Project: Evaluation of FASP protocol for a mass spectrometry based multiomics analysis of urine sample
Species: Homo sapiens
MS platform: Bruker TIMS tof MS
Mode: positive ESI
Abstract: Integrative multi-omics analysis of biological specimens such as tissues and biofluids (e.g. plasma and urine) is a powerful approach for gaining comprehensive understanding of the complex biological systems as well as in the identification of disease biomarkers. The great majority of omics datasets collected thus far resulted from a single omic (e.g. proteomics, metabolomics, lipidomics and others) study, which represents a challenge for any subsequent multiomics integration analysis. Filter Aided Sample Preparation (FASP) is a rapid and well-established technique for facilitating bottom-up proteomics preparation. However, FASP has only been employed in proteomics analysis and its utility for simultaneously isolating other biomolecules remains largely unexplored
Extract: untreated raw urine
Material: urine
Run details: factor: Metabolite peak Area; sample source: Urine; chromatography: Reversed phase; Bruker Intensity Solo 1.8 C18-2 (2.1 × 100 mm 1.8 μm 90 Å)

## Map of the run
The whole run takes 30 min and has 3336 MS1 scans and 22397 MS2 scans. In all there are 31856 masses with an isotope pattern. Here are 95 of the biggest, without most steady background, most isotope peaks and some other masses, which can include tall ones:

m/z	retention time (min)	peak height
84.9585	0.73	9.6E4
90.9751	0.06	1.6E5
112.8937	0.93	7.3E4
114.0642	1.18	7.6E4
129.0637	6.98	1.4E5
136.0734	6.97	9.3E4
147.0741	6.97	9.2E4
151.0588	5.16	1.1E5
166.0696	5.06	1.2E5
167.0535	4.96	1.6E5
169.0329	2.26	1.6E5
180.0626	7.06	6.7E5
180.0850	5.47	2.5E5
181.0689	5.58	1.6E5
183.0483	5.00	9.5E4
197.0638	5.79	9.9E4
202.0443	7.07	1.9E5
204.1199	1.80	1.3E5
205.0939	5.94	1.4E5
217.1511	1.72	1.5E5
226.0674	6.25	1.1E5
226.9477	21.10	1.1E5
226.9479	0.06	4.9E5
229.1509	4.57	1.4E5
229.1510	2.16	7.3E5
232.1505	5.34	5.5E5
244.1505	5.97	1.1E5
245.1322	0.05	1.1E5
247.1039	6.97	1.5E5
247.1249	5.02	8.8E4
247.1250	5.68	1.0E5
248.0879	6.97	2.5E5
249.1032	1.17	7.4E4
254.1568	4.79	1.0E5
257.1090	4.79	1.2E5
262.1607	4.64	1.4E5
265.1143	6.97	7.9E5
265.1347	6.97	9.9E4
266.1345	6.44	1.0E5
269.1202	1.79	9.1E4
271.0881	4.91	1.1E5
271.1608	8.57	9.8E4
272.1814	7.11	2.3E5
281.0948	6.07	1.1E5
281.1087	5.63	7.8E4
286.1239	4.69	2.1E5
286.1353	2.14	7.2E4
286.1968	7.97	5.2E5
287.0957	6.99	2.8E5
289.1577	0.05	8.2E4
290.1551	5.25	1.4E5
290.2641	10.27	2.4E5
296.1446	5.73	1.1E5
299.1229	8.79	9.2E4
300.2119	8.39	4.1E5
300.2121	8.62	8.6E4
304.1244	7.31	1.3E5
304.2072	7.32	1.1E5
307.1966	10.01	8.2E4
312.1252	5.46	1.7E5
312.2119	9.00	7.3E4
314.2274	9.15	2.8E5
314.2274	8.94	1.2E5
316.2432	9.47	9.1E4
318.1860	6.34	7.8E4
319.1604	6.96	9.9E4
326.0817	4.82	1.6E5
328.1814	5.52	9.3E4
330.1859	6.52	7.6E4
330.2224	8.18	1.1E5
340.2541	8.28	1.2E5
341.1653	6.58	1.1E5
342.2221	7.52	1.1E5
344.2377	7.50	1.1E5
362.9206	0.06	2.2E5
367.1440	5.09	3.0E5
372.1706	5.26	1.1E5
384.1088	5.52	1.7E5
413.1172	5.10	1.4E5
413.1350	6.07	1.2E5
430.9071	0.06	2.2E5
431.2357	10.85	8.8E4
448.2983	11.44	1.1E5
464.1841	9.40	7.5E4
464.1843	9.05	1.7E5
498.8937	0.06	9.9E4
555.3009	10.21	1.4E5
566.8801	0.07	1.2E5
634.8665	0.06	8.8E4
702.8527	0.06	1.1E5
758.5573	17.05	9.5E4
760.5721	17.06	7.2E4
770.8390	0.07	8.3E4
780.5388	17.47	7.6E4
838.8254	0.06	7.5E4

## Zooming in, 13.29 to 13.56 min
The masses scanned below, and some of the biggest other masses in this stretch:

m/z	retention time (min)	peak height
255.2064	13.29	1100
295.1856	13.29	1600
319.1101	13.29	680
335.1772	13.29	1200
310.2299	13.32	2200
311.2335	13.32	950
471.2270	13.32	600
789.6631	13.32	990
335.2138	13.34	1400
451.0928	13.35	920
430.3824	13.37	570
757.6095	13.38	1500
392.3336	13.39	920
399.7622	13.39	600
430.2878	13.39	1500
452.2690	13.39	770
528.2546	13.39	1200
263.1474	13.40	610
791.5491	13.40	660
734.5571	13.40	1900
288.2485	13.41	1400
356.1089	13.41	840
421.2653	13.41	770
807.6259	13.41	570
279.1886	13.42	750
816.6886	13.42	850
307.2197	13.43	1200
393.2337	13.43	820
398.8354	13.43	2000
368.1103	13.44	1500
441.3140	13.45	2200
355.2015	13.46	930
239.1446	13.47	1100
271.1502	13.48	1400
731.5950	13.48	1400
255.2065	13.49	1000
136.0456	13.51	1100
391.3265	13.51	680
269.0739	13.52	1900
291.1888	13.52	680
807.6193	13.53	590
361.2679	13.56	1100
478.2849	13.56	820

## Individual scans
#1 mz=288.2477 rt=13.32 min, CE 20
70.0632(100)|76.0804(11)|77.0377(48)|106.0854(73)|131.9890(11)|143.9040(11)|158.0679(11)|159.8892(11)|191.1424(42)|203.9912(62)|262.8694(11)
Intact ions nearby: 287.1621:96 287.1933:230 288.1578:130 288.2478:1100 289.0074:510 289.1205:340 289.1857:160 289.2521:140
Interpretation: Small ions: 70.0632 C4H8N+. Often a marker: 70.0632 (proline immonium); isomers are possible. The spectrum may be mixed.

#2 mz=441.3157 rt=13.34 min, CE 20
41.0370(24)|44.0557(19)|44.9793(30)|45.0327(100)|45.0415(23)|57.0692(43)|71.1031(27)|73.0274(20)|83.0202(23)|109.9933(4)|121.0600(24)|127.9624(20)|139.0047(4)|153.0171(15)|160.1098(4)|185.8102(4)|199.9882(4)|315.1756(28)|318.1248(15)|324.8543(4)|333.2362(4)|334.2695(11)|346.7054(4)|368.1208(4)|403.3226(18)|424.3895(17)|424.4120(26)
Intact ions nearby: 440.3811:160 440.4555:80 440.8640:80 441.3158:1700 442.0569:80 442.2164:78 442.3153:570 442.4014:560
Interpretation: Small ions: 73.0274 C3H5O2+, 57.0692 C4H9+, 45.0327 C2H5O+, 41.0370 C3H5+.

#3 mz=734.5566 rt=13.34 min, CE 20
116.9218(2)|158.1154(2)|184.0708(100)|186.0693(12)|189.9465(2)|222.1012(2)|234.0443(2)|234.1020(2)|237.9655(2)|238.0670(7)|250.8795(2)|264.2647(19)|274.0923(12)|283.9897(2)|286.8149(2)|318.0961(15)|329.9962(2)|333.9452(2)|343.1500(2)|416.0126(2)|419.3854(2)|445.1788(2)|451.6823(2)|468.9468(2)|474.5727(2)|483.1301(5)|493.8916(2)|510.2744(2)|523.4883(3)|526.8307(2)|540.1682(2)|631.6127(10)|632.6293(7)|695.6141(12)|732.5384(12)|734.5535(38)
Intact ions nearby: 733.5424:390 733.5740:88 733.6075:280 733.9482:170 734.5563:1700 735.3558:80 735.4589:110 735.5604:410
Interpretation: A weak lead: PC 32:0, C40H80NO8P, [M+H]+. Confidence 0.56.
Assigned peaks: 184.0708 C5H15NO4P+; 264.2647 C18H34N+

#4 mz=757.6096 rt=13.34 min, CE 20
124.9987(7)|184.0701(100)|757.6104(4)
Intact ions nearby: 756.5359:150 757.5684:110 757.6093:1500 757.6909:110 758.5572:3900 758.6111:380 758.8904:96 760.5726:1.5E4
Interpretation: Ion formula C43H86N2O6P+; adduct and structure open.

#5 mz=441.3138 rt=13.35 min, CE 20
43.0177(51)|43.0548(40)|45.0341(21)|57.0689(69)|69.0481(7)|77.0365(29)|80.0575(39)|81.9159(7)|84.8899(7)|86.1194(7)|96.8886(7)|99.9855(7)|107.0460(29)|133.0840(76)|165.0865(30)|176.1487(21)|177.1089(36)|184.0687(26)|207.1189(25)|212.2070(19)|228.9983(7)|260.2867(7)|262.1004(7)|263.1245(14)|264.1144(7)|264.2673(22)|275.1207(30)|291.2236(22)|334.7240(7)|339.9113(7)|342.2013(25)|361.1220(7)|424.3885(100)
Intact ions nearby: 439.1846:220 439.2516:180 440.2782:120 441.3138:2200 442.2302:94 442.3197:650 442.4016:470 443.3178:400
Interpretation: Small ions: 57.0689 C4H9+, 45.0341 C2H5O+, 43.0548 C3H7+, 43.0177 C2H3O+.

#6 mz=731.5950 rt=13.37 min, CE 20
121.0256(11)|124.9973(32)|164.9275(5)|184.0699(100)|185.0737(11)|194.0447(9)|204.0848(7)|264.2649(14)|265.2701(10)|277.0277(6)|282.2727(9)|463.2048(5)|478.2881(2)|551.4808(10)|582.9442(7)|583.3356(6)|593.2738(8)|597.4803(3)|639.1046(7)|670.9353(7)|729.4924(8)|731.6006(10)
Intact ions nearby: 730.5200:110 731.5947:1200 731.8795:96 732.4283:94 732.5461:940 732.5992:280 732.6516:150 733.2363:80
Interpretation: Best ion formula, uncertain: C41H84N2O6P+.

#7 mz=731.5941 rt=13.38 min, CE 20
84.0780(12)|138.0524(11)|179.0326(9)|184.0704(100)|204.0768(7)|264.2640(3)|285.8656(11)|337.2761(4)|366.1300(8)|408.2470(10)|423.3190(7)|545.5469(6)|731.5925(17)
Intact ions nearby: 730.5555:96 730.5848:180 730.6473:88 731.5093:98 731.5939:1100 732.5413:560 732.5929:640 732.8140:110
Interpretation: Best ion formula, uncertain: C41H84N2O6P+. Confidence 0.56.
Assigned peaks: 138.0524 C7H8NO2+; 184.0704 C5H15NO4P+; 204.0768 C8H15NO3P+; 408.2470 C19H39NO6P+; 423.3190 C22H48O5P+

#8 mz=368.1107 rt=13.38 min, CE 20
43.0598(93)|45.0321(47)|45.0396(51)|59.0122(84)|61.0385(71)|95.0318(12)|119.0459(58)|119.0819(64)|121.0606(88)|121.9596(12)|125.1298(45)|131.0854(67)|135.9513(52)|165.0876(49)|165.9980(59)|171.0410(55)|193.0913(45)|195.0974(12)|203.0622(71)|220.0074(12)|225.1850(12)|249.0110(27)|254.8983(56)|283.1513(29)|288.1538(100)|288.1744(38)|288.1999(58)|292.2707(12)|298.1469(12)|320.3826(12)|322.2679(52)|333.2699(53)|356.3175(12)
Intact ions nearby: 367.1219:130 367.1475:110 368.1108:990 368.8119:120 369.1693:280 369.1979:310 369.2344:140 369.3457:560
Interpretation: Losses from the precursor: SO3 to 288.1538. Small ions: 59.0122 C2H3O2+, 45.0321 C2H5O+.

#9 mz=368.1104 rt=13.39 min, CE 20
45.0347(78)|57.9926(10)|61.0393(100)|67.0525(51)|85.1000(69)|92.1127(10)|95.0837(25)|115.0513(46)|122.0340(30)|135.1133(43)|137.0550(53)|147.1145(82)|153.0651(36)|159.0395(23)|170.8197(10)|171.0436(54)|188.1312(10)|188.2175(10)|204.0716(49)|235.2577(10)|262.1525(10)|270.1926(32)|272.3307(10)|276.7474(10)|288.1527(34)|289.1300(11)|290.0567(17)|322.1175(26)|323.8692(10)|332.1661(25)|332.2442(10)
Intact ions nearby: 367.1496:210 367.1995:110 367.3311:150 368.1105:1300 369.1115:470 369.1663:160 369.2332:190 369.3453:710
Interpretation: Losses from the precursor: SO3 to 288.1527. Small ions: 85.1000 C6H13+, 45.0347 C2H5O+.

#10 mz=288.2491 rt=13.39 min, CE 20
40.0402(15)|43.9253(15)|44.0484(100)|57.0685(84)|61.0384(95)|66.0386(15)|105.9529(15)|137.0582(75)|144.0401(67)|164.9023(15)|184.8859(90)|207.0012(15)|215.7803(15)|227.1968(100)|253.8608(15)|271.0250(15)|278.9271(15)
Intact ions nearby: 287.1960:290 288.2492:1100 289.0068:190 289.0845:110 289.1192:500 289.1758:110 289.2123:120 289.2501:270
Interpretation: Ion formula C16H34NO3+; adduct and structure open. This scan alone may not settle the call. Much of the strong signal is not assigned to this ion.

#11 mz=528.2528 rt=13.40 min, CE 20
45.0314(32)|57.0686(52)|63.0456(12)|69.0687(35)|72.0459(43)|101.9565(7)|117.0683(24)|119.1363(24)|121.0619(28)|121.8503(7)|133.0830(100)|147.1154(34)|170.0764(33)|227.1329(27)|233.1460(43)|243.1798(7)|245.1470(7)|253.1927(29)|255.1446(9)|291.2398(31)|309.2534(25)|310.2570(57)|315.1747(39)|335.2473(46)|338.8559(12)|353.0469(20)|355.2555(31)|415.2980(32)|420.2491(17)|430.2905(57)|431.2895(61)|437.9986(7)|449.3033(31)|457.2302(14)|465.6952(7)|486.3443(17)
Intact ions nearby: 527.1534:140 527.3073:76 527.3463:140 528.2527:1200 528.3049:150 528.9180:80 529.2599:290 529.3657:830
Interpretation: Small ions: 72.0459 C3H6NO+, 69.0687 C5H9+, 63.0456 C2H7O2+, 57.0686 C4H9+, 45.0314 C2H5O+.

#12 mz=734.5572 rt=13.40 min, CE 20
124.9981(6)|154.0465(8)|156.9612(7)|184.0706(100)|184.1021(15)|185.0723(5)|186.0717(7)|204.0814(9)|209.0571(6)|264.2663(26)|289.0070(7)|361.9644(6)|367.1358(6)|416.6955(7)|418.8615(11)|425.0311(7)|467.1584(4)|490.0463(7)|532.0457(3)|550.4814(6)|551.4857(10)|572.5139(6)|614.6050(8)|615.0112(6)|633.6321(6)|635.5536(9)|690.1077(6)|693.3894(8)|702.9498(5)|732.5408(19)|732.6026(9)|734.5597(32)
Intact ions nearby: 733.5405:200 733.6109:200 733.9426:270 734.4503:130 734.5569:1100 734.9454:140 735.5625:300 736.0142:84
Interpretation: A weak lead: PC 32:0, C40H80NO8P, [M+H]+. Confidence 0.56.
Assigned peaks: 124.9981 C2H6O4P+; 184.0706 C5H15NO4P+; 204.0814 C15H10N+; 264.2663 C18H34N+; 550.4814 C34H64NO4+; 572.5139 C34H71NO3P+ (loss of C6H10O5); 614.6050 C38H80NO4+ (loss of C2HO4P); 635.5536 C40H75O5+; 734.5597 C40H81NO8P+ precursor

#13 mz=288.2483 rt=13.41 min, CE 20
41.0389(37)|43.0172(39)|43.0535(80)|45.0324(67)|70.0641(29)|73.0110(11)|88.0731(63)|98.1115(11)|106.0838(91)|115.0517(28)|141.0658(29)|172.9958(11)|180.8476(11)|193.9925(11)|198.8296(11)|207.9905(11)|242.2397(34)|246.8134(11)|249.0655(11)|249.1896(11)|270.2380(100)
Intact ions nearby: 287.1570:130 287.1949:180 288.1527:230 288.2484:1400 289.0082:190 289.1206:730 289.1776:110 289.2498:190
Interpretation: Ion formula C16H34NO3+; adduct and structure open. This scan alone may not settle the call.

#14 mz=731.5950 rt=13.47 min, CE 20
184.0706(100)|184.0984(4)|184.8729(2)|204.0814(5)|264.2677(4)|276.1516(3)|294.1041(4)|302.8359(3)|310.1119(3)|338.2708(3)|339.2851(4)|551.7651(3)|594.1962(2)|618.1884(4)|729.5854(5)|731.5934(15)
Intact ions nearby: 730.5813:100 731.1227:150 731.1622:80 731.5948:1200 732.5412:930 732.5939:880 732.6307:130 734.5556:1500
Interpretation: Ion formula C41H84N2O6P+; adduct and structure open. This scan alone may not settle the call. Confidence 0.95.
Assigned peaks: 184.0706 C5H15NO4P+; 264.2677 C18H34N+

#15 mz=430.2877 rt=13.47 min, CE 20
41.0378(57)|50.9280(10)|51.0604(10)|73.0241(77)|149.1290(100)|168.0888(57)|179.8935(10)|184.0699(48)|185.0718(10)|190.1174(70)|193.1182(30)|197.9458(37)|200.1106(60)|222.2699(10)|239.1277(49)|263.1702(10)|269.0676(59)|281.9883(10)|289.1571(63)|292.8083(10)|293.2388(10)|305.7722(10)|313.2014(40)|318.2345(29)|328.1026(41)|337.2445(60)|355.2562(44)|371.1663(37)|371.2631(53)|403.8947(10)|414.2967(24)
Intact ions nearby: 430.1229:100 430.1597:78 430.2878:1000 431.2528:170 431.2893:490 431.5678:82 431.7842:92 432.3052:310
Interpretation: Losses from the precursor: C2H5NO2 to 355.2562. Small ions: 41.0378 C3H5+.

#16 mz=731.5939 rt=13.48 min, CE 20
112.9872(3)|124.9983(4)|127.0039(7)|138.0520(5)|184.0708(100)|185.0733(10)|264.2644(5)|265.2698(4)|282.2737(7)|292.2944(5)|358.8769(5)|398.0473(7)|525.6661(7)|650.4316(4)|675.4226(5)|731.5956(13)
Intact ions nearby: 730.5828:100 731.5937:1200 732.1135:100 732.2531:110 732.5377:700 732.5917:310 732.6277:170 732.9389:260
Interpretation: Best ion formula, uncertain: C41H84N2O6P+. Confidence 0.58.
Assigned peaks: 184.0708 C5H15NO4P+; 264.2644 C18H34N+; 731.5956 C41H84N2O6P+ precursor

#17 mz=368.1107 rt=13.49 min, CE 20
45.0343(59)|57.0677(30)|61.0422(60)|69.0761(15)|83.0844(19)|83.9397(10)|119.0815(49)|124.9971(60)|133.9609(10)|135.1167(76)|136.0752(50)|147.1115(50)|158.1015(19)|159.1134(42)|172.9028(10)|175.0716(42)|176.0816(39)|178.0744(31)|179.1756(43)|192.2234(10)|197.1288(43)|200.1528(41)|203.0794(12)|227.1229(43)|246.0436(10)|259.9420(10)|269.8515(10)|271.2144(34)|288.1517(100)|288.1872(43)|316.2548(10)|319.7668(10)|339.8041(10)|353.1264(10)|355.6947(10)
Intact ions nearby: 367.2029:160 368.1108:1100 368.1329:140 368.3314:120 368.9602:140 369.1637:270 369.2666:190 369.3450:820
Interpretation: Losses from the precursor: SO3 to 288.1517. Small ions: 135.1167 C10H15+, 83.0844 C6H11+, 57.0677 C4H9+, 45.0343 C2H5O+.

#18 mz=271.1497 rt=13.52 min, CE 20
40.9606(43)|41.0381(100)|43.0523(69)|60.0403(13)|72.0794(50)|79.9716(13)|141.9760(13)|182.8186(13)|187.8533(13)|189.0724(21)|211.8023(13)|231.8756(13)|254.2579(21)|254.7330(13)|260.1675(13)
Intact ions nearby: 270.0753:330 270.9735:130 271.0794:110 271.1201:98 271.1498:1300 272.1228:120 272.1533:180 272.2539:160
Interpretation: Small ions: 72.0794 C4H10N+, 43.0523 C3H7+, 41.0381 C3H5+.

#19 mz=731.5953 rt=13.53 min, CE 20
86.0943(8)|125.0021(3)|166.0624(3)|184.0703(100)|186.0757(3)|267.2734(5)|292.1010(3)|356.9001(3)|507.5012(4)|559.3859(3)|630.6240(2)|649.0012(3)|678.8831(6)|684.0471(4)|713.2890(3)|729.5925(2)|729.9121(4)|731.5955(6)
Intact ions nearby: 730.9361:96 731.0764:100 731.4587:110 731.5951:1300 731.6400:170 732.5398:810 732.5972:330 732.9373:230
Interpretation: Best ion formula, uncertain: C41H84N2O6P+. Confidence 0.89.
Assigned peaks: 86.0943 C5H12N+; 184.0703 C5H15NO4P+; 731.5955 C41H84N2O6P+ precursor

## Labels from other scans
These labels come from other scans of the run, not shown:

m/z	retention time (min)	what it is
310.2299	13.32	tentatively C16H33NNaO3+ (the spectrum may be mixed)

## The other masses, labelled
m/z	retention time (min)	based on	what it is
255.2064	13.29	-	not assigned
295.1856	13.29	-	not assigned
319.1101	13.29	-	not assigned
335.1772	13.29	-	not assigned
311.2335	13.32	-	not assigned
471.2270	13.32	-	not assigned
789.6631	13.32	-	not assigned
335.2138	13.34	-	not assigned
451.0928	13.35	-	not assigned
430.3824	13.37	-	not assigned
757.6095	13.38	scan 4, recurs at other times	probably C43H86N2O6P+ (perhaps background, or a peak's tail)
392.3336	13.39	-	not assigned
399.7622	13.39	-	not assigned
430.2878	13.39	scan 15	not assigned
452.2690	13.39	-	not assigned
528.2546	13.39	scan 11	not assigned
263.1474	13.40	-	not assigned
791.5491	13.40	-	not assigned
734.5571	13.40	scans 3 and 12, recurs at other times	tentatively PC 32:0, C40H80NO8P [M+H]+ (perhaps background, or a peak's tail)
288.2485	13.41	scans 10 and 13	probably C16H34NO3+ (the spectrum may be mixed)
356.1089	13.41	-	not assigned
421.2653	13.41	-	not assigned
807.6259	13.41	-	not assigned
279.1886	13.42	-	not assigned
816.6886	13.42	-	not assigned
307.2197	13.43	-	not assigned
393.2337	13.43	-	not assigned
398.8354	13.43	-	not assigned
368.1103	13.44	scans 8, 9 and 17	not assigned
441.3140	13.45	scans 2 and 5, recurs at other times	not assigned (perhaps background, or a peak's tail)
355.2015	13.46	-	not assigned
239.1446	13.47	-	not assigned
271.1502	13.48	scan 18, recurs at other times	not assigned (perhaps background, or a peak's tail)
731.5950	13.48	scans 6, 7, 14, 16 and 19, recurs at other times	tentatively C41H84N2O6P+ (perhaps background, or a peak's tail)
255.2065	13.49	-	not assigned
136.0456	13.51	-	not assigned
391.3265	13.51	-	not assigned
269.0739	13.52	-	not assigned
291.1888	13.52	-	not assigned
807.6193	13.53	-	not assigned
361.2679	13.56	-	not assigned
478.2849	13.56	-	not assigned